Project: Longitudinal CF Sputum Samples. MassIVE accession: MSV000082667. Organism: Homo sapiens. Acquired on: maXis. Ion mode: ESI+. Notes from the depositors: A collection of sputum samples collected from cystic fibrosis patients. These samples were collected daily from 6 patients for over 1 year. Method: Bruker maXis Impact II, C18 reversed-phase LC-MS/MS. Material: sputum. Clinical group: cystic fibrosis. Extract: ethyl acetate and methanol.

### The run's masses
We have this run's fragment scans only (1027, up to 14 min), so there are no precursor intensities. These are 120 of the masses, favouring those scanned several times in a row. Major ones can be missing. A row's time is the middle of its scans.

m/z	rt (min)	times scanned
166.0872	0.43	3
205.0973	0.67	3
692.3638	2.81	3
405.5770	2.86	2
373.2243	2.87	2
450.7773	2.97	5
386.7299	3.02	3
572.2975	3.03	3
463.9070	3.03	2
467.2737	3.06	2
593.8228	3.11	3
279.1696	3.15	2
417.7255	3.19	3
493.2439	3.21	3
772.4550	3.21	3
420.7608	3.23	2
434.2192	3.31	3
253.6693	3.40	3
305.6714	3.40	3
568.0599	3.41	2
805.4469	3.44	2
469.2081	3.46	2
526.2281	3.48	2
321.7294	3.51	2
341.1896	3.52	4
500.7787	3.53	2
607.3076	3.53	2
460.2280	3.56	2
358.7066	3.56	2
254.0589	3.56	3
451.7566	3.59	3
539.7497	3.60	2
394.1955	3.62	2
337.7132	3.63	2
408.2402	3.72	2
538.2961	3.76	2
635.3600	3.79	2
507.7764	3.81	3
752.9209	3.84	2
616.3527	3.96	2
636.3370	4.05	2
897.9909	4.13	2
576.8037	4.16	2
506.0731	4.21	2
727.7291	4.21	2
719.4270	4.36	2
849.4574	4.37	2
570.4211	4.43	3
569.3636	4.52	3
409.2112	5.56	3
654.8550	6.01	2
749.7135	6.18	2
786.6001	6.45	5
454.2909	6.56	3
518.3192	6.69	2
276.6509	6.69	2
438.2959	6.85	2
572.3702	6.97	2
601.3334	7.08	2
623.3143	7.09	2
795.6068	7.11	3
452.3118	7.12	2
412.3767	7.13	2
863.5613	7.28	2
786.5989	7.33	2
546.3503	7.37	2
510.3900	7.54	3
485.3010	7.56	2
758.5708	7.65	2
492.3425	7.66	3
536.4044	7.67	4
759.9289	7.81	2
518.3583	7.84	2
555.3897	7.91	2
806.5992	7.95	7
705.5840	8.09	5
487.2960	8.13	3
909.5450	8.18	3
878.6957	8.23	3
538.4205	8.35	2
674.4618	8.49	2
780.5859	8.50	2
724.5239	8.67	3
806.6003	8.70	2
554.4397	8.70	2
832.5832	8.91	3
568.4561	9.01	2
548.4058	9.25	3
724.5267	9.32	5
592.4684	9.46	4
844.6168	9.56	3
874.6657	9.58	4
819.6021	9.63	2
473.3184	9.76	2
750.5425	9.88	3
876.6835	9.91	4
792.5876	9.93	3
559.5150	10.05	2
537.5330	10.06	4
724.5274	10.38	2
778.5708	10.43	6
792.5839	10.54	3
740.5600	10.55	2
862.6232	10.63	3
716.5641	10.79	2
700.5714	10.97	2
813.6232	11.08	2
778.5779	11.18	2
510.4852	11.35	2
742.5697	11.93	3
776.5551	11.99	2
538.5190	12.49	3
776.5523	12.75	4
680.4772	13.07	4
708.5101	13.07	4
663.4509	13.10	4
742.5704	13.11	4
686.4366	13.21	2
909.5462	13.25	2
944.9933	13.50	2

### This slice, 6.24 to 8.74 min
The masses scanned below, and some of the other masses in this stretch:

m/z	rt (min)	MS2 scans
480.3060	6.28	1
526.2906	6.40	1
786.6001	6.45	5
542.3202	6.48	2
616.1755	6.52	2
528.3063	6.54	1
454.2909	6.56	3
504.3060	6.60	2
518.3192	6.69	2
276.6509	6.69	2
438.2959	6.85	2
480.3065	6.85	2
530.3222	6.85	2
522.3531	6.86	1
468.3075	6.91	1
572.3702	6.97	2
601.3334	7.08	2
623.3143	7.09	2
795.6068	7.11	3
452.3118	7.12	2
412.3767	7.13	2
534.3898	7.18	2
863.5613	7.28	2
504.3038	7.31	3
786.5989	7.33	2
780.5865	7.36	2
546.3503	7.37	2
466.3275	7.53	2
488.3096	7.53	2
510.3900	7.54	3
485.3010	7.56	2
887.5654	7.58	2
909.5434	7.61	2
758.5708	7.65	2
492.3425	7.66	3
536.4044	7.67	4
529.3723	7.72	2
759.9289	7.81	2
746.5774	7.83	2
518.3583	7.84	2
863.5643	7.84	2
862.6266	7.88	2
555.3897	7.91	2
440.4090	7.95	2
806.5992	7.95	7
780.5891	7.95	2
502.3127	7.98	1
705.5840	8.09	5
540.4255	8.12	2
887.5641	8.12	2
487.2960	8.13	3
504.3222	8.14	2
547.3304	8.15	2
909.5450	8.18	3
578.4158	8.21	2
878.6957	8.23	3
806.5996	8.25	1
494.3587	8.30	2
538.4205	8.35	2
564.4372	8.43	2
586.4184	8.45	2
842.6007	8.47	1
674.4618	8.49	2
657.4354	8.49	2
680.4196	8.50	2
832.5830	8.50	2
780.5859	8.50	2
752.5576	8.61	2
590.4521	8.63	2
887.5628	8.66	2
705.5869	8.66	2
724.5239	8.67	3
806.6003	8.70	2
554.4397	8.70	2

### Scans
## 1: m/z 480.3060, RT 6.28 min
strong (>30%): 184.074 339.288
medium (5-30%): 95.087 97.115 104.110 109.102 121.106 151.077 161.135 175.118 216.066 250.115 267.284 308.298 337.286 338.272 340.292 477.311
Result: Composition C23H47NO7P+; not identified further.
Peak assignments:
109.102 = C8H13+
184.074 = C5H15NO4P+
337.286 = C18H42O3P+
339.288 = C21H39O3+

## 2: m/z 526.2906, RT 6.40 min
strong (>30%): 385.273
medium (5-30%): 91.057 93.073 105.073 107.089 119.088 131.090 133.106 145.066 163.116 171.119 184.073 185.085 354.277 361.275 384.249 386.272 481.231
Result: Composition C27H45NO7P+; not identified further. Class: Glycerophospholipids.
Peak assignments:
145.066 = C10H9O+
184.073 = C5H15NO4P+
361.275 = C23H37O3+
384.249 = C17H39NO6P+
385.273 = C25H37O3+

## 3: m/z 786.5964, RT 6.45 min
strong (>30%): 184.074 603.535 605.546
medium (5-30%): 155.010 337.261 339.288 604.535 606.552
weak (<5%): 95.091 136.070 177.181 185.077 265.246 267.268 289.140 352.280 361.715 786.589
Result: PC 36:2, C44H84NO8P, [M+H]+; phosphatidylcholine by its class-specific fragments.
Peak assignments:
155.010 = C3H8O5P+
184.074 = C5H15NO4P+
267.268 = C18H35O+
339.288 = C21H39O3+
603.535 = C39H71O4+

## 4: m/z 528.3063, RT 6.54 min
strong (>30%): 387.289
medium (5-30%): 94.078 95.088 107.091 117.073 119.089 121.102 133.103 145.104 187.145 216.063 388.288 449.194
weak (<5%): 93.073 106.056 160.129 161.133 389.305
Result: Lipid: LPE 22:5 (C27H46NO7P, [M+H]+). The chain is known only by its carbons and double bonds.
Peak assignments:
161.133 = C12H17+
216.063 = C5H15NO6P+
387.289 = C25H39O3+
389.305 = C25H41O3+

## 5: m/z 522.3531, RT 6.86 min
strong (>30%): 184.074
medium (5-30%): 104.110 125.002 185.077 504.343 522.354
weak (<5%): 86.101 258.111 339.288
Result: LPC 18:1, C26H52NO7P, [M+H]+ (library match).
Peak assignments:
184.074 = C5H15NO4P+
339.288 = C21H39O3+
504.343 = C26H51NO6P+ (loss of H2O)
522.354 = C26H53NO7P+ (precursor)

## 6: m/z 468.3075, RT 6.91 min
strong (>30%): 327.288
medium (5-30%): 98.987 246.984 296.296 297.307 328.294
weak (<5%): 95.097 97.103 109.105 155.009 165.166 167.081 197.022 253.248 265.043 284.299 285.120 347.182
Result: Fragments are those of a lysophosphatidylethanolamine. Mass fits LPE 17:0, C22H46NO7P, as [M+H]+. Branching and the place of the chain on the backbone are not determined.
Peak assignments:
296.296 = C19H38NO+
327.288 = C20H39O3+

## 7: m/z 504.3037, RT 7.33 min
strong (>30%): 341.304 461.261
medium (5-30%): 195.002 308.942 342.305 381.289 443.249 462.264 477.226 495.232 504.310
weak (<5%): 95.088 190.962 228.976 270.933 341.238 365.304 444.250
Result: [M+Na]+ of C23H48NO7P. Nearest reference: LPE 18:0; the fit is partial. The spectrum gives chain length, not branching or attachment site.
Peak assignments:
195.002 = C3H9NaO6P+
341.304 = C21H41O3+
461.261 = C21H43NaO7P+ (loss of C2H5N)
504.310 = C23H48NNaO7P+ (precursor)

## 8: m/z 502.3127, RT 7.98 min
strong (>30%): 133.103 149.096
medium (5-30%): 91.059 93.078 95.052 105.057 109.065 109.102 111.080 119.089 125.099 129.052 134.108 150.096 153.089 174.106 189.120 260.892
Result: Ion formula probably C29H44NO6+. A better scan would help confirm this. Much of the strong signal is not assigned to this ion.

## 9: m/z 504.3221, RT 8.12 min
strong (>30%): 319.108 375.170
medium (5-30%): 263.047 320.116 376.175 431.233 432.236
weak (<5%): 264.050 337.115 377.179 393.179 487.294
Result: Tentatively CC(C)(C)c1cc2c(c(C(C)(C)C)c1)OP(=O)(O)Oc1c(cc(C(C)(C)C)cc1C(C)(C)C)C2 (C29H43O4P, [M+NH4]+).
Candidates for C29H43O4P [M+NH4]+, with the chance of each:
CC(C)(C)c1cc2c(c(C(C)(C)C)c1)OP(=O)(O)Oc1c(cc(C(C)(C)C)cc1C(C)(C)C)C2, p=0.60
none of these, p=0.40
Peak assignments:
263.047 = C13H12O4P+
319.108 = C17H20O4P+
320.116 = C17H21O4P+•
375.170 = C21H28O4P+
431.233 = C25H36O4P+ (loss of C4H11N)

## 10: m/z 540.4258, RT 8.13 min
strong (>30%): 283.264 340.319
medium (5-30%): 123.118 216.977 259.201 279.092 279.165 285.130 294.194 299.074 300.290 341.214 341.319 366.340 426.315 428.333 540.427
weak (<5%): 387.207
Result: Ion formula probably C31H58NO6+. A better scan would help confirm this.
Peak assignments:
283.264 = C18H35O2+
300.290 = C18H38NO2+
340.319 = C21H42NO2+
540.427 = C31H58NO6+ (precursor)

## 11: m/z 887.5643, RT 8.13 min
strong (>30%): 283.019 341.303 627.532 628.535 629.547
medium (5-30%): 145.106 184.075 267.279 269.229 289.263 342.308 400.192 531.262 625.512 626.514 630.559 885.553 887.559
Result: Likely formula C47H83O13P ([M+H]+, ion C47H84O13P+). Class: Glycerophospholipids. A better scan would help confirm this.
Peak assignments:
627.532 = C41H71O4+
629.547 = C41H73O4+
630.559 = C41H74O4+•

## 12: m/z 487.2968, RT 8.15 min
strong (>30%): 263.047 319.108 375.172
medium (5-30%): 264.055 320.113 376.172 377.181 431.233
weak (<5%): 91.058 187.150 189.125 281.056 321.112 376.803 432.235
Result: Comes out with scan 9, and together they fit one molecule, C29H43O4P, as [M+NH4]+ there and [M+H]+ here. Tentatively CC(C)(C)c1cc2c(c(C(C)(C)C)c1)OP(=O)(O)Oc1c(cc(C(C)(C)C)cc1C(C)(C)C)C2 (C29H43O4P, [M+H]+).
Candidates for C29H43O4P [M+H]+, with the chance of each:
CC(C)(C)c1cc2c(c(C(C)(C)C)c1)OP(=O)(O)Oc1c(cc(C(C)(C)C)cc1C(C)(C)C)C2, p=0.57
none of these, p=0.43
Peak assignments:
263.047 = C13H12O4P+
319.108 = C17H20O4P+
375.172 = C21H28O4P+
431.233 = C25H36O4P+ (loss of C4H8)

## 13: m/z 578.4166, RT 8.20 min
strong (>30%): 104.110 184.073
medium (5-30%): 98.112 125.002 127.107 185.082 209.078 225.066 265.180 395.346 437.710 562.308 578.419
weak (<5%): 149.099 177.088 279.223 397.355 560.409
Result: Likely formula C30H60NO7P ([M+H]+, ion C30H61NO7P+). Class: Glycerophospholipids.
Peak assignments:
184.073 = C5H15NO4P+
185.082 = C9H13O4+
225.066 = C11H14O3P+
265.180 = C16H25O3+
560.409 = C30H59NO6P+ (loss of H2O)
578.419 = C30H61NO7P+ (precursor)

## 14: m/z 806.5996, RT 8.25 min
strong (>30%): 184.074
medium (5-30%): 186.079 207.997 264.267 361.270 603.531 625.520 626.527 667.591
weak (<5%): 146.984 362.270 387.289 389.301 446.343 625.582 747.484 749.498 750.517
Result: Ion formula probably C47H85NO7P+. A better scan would help confirm this.

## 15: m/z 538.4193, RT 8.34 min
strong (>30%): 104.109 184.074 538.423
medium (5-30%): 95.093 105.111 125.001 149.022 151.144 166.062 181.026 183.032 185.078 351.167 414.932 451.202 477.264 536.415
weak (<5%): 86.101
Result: A weak lead: LPC O-20:0, C28H60NO6P, [M+H]+. A better scan would help confirm this.
Peak assignments:
166.062 = C5H13NO3P+
181.026 = C5H10O5P+
184.074 = C5H15NO4P+
538.423 = C28H61NO6P+ (precursor)

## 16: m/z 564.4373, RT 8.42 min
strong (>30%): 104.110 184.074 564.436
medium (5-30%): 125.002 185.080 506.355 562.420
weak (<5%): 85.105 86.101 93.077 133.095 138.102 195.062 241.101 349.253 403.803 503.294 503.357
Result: Ion formula probably C30H63NO6P+. A better scan would help confirm this.

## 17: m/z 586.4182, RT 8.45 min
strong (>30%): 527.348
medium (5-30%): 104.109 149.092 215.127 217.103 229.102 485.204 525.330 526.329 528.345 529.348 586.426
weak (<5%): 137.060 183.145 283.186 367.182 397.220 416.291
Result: Likely the lipid LPC O-22:1 (C30H62NO6P, [M+Na]+).
Peak assignments:
137.060 = C8H9O2+
527.348 = C27H53NaO6P+ (loss of C3H9N)
586.426 = C30H62NNaO6P+ (precursor)

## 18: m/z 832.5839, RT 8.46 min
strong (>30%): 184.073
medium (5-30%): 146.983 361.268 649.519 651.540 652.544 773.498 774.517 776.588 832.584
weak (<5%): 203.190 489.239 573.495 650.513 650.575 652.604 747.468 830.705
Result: Likely formula C48H82NO8P ([M+H]+, ion C48H83NO8P+). Class: Glycerophospholipids.
Peak assignments:
184.073 = C5H15NO4P+
832.584 = C48H83NO8P+ (precursor)

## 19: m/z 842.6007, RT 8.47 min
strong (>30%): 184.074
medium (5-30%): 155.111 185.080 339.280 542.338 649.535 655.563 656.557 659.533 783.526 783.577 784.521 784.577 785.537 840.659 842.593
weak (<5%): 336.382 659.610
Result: Ion formula probably C48H86NNaO7P+. This ion alone may not settle the call.
Peak assignments:
542.338 = C30H50NNaO4P+
783.526 = C45H77NaO7P+ (loss of C3H9N)
784.521 = C44H76NNaO7P+ (loss of C4H10)
842.593 = C48H86NNaO7P+ (precursor)

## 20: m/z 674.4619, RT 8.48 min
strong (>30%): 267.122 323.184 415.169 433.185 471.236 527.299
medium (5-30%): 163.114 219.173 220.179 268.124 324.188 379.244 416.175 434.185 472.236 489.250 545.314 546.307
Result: [M+NH4]+ of C39H60O8, probably CC(C)(C)c1cc(CCC(=O)OCC(CO)(CO)COC(=O)CCc2cc(C(C)(C)C)c(O)c(C(C)(C)C)c2)cc(C(C)(C)C)c1O. A better scan would help confirm this.
Candidates for C39H60O8 [M+NH4]+, with the chance of each:
CC(C)(C)c1cc(CCC(=O)OCC(CO)(CO)COC(=O)CCc2cc(C(C)(C)C)c(O)c(C(C)(C)C)c2)cc(C(C)(C)C)c1O, p=0.71
none of these, p=0.29
Peak assignments:
219.173 = C15H23O+ (piece *Cc1cc(C(C)(C)C)c(O)c(C(C)(C)C)c1)
267.122 = C14H19O5+
323.184 = C18H27O5+
433.185 = C23H29O8+
489.250 = C27H37O8+
546.307 = C30H44NO8+

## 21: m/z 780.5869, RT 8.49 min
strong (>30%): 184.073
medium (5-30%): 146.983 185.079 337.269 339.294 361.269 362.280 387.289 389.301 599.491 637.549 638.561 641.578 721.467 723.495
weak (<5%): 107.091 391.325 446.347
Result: Ion formula probably C45H83NO7P+.
Peak assignments:
146.983 = C4H4O4P+
184.073 = C5H15NO4P+
362.280 = C19H41NO3P+
387.289 = C25H39O3+
638.561 = C39H77NO3P+

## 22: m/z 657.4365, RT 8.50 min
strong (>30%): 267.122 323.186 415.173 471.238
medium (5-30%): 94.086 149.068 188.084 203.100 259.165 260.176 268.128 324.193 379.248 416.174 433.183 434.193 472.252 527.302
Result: Comes out with scan 20, and the two masses fit one molecule, C39H60O8, as [M+NH4]+ there and [M+H]+ here. Tentatively CC(C)(C)c1cc(CCC(=O)OCC(CO)(CO)COC(=O)CCc2cc(C(C)(C)C)c(O)c(C(C)(C)C)c2)cc(C(C)(C)C)c1O (C39H60O8, [M+H]+). Class: Benzene and substituted derivatives. A better scan would help confirm this.
Candidates for C39H60O8 [M+H]+, with the chance of each:
CC(C)(C)c1cc(CCC(=O)OCC(CO)(CO)COC(=O)CCc2cc(C(C)(C)C)c(O)c(C(C)(C)C)c2)cc(C(C)(C)C)c1O, p=0.59
CC(C)(C)c1cc(CCC(=O)OCC(C)(COC(=O)CCc2cc(C(C)(C)C)c(O)c(C(C)(C)C)c2)C(O)O)cc(C(C)(C)C)c1O, p=0.05
none of these, p=0.36
Peak assignments:
260.176 = C17H24O2+•
267.122 = C14H19O5+
323.186 = C18H27O5+
324.193 = C18H28O5+•
379.248 = C22H35O5+
415.173 = C23H27O7+
433.183 = C23H29O8+
434.193 = C23H30O8+•
471.238 = C27H35O7+
527.302 = C31H43O7+

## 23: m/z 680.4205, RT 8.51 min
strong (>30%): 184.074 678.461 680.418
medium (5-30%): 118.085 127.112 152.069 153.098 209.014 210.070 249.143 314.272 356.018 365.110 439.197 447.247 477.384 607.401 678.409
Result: Small ions: 127.112 C8H15O+, 118.085 C5H12NO2+. Formula: undetermined. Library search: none.

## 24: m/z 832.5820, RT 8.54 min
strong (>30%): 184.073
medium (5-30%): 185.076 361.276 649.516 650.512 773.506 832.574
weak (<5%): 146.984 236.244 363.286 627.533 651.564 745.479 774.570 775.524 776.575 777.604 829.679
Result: Lipid PC 40:7 (C48H82NO8P, [M+H]+); chains and positions are not fixed.
Peak assignments:
146.984 = C4H4O4P+
184.073 = C5H15NO4P+
775.524 = C45H76O8P+ (loss of C3H7N)

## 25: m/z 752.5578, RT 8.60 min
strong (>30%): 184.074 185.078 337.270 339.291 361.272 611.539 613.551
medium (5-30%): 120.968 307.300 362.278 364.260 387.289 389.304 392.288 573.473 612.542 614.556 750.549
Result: Ion formula probably C43H79NO7P+. Class: Glycerophospholipids.
Peak assignments:
120.968 = C2H2O4P+
184.074 = C5H15NO4P+
307.300 = C21H39O+
339.291 = C24H37N+•
361.272 = C23H37O3+
364.260 = C18H39NO4P+
387.289 = C25H39O3+
389.304 = C25H41O3+
611.539 = C41H71O3+
613.551 = C41H73O3+

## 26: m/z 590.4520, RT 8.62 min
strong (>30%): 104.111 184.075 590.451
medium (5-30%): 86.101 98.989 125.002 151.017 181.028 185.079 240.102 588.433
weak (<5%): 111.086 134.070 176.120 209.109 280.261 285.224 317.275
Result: Ion formula probably C32H65NO6P+. A better scan would help confirm this.

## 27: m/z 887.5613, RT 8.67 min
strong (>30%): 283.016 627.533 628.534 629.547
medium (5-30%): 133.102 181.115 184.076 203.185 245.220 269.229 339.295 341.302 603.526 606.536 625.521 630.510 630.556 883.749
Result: A weak lead: PI 38:4, C47H83O13P, [M+H]+. A better scan would help confirm this.
Peak assignments:
283.016 = C15H8O4P+
625.521 = C41H69O4+
627.533 = C41H71O4+
629.547 = C41H73O4+

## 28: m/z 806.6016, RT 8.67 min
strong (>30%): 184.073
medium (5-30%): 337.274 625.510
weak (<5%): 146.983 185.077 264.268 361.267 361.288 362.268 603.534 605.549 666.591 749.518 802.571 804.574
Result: Ion formula probably C47H85NO7P+. A better scan would help confirm this.
Peak assignments:
184.073 = C5H15NO4P+
337.274 = C21H37O3+
605.549 = C39H73O4+

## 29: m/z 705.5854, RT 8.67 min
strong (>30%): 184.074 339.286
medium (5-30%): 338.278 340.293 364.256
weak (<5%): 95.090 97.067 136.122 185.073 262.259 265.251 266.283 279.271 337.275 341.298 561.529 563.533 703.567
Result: Fragments are those of a sphingomyelin. Mass fits SM 34:0;O2, C39H81N2O6P, as [M+H]+.
Peak assignments:
184.074 = C5H15NO4P+

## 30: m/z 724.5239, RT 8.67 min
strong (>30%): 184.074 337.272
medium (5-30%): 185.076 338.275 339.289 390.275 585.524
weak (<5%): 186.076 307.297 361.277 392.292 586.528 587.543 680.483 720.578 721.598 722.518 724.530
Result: Ion formula probably C41H75NO7P+. A better scan would help confirm this.

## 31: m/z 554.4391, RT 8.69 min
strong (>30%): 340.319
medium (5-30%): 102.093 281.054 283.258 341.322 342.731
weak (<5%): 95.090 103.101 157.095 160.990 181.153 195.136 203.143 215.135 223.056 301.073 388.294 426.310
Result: Composition C32H60NO6+; not identified further. Class: Fatty Acyls. A better scan would help confirm this.
Peak assignments:
203.143 = C14H19O+
340.319 = C21H42NO2+

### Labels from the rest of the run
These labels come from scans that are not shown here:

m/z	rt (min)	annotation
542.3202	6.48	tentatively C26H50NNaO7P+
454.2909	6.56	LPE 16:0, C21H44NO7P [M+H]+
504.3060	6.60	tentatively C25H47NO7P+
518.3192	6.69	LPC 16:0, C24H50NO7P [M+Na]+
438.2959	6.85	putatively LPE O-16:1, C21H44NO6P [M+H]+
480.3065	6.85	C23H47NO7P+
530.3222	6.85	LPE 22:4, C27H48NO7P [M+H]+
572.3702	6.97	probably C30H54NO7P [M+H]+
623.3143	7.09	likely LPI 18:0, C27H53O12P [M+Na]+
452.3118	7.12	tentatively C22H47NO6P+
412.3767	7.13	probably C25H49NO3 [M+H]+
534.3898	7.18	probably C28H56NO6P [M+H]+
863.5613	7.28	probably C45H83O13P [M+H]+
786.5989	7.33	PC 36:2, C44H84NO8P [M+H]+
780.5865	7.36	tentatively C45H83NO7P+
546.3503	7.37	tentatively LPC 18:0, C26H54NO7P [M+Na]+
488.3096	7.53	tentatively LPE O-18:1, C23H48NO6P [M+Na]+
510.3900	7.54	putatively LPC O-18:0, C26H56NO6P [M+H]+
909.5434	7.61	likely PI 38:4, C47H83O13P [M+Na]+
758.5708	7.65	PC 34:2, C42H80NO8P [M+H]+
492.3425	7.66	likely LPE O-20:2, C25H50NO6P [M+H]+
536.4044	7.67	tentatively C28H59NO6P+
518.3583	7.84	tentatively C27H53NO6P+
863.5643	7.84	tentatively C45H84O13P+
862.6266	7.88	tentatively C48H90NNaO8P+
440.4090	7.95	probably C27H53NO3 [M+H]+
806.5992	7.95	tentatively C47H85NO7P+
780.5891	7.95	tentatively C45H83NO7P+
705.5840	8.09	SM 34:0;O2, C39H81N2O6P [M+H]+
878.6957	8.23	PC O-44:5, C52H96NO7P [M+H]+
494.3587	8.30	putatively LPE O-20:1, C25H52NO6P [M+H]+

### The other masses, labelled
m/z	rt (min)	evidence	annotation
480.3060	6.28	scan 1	C23H47NO7P+
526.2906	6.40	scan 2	C27H45NO7P+
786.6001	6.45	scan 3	PC 36:2, C44H84NO8P [M+H]+
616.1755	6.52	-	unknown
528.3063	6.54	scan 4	LPE 22:5, C27H46NO7P [M+H]+
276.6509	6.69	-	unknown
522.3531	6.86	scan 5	putatively LPC 18:1, C26H52NO7P [M+H]+
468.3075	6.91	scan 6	LPE 17:0, C22H46NO7P [M+H]+
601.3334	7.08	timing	probably [M+H]+ of the molecule that gives 623.3143 (likely LPI 18:0)
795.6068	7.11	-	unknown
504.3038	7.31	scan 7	tentatively LPE 18:0 or an isomer, C23H48NO7P [M+Na]+
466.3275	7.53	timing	probably [M+H]+ of the molecule that gives 488.3096 (tentatively LPE O-18:1)
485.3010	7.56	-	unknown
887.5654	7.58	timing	probably [M+H]+ of the molecule that gives 909.5434 (likely PI 38:4)
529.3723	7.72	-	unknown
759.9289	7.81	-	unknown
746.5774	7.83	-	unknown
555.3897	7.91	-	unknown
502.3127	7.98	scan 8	tentatively C29H44NO6+ (the spectrum may be mixed)
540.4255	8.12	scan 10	tentatively C31H58NO6+
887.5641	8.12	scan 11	probably C47H83O13P [M+H]+
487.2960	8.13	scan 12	tentatively CC(C)(C)c1cc2c(c(C(C)(C)C)c1)OP(=O)(O)Oc1c(cc(C(C)(C)C)cc1C(C)(C)C)C2, C29H43O4P [M+H]+, usually a lab contaminant
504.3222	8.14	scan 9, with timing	probably [M+NH4]+ of the molecule that gives 487.2960 (C29H43O4P), usually a lab contaminant
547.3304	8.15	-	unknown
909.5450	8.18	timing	probably [M+Na]+ of the molecule that gives 887.5641 (C47H83O13P)
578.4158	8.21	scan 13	probably C30H60NO7P [M+H]+
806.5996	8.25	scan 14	tentatively C47H85NO7P+
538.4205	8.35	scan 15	tentatively LPC O-20:0, C28H60NO6P [M+H]+
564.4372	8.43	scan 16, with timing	probably [M+H]+ of the molecule that gives 586.4184 (likely LPC O-22:1)
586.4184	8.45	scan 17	likely LPC O-22:1, C30H62NO6P [M+Na]+
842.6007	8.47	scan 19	tentatively C48H86NNaO7P+
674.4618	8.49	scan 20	likely CC(C)(C)c1cc(CCC(=O)OCC(CO)(CO)COC(=O)CCc2cc(C(C)(C)C)c(O)c(C(C)(C)C)c2)cc(C(C)(C)C)c1O, C39H60O8 [M+NH4]+, usually a lab contaminant
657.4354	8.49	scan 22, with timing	probably [M+H]+ of the molecule that gives 674.4618 (C39H60O8), usually a lab contaminant
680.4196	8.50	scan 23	unknown
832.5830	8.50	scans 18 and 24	PC 40:7, C48H82NO8P [M+H]+
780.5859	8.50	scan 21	tentatively C45H83NO7P+
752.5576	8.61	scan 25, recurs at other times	tentatively C43H79NO7P+ (perhaps background, or a peak's tail)
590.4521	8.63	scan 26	tentatively C32H65NO6P+
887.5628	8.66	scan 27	tentatively PI 38:4, C47H83O13P [M+H]+
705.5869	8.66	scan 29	SM 34:0;O2, C39H81N2O6P [M+H]+
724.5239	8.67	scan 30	tentatively C41H75NO7P+
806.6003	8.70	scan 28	tentatively C47H85NO7P+
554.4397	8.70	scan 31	probably C32H60NO6+

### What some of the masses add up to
- At 7.09 min, 2 masses probably come from one molecule, likely LPI 18:0 (C27H53O12P): 623.3143 [M+Na]+ and 601.3334 [M+H]+.
- At 7.53 min, 2 masses probably come from one molecule, tentatively LPE O-18:1 (C23H48NO6P): 488.3096 [M+Na]+ and 466.3275 [M+H]+.
- At 7.61 min, 2 masses probably come from one molecule, likely PI 38:4 (C47H83O13P): 909.5434 [M+Na]+ and 887.5654 [M+H]+.
- At 8.12 min, 2 masses probably come from one molecule, C47H83O13P: 887.5641 [M+H]+ and 909.5450 [M+Na]+.
- At 8.13 min, 2 masses probably come from one molecule, tentatively CC(C)(C)c1cc2c(c(C(C)(C)C)c1)OP(=O)(O)Oc1c(cc(C(C)(C)C)cc1C(C)(C)C)C2 (C29H43O4P), usually a lab contaminant: 487.2960 [M+H]+ and 504.3222 [M+NH4]+.
- At 8.45 min, 2 masses probably come from one molecule, likely LPC O-22:1 (C30H62NO6P): 586.4184 [M+Na]+ and 564.4372 [M+H]+.
- At 8.49 min, 2 masses probably come from one molecule, likely CC(C)(C)c1cc(CCC(=O)OCC(CO)(CO)COC(=O)CCc2cc(C(C)(C)C)c(O)c(C(C)(C)C)c2)cc(C(C)(C)C)c1O (C39H60O8), usually a lab contaminant: 674.4618 [M+NH4]+ and 657.4354 [M+H]+.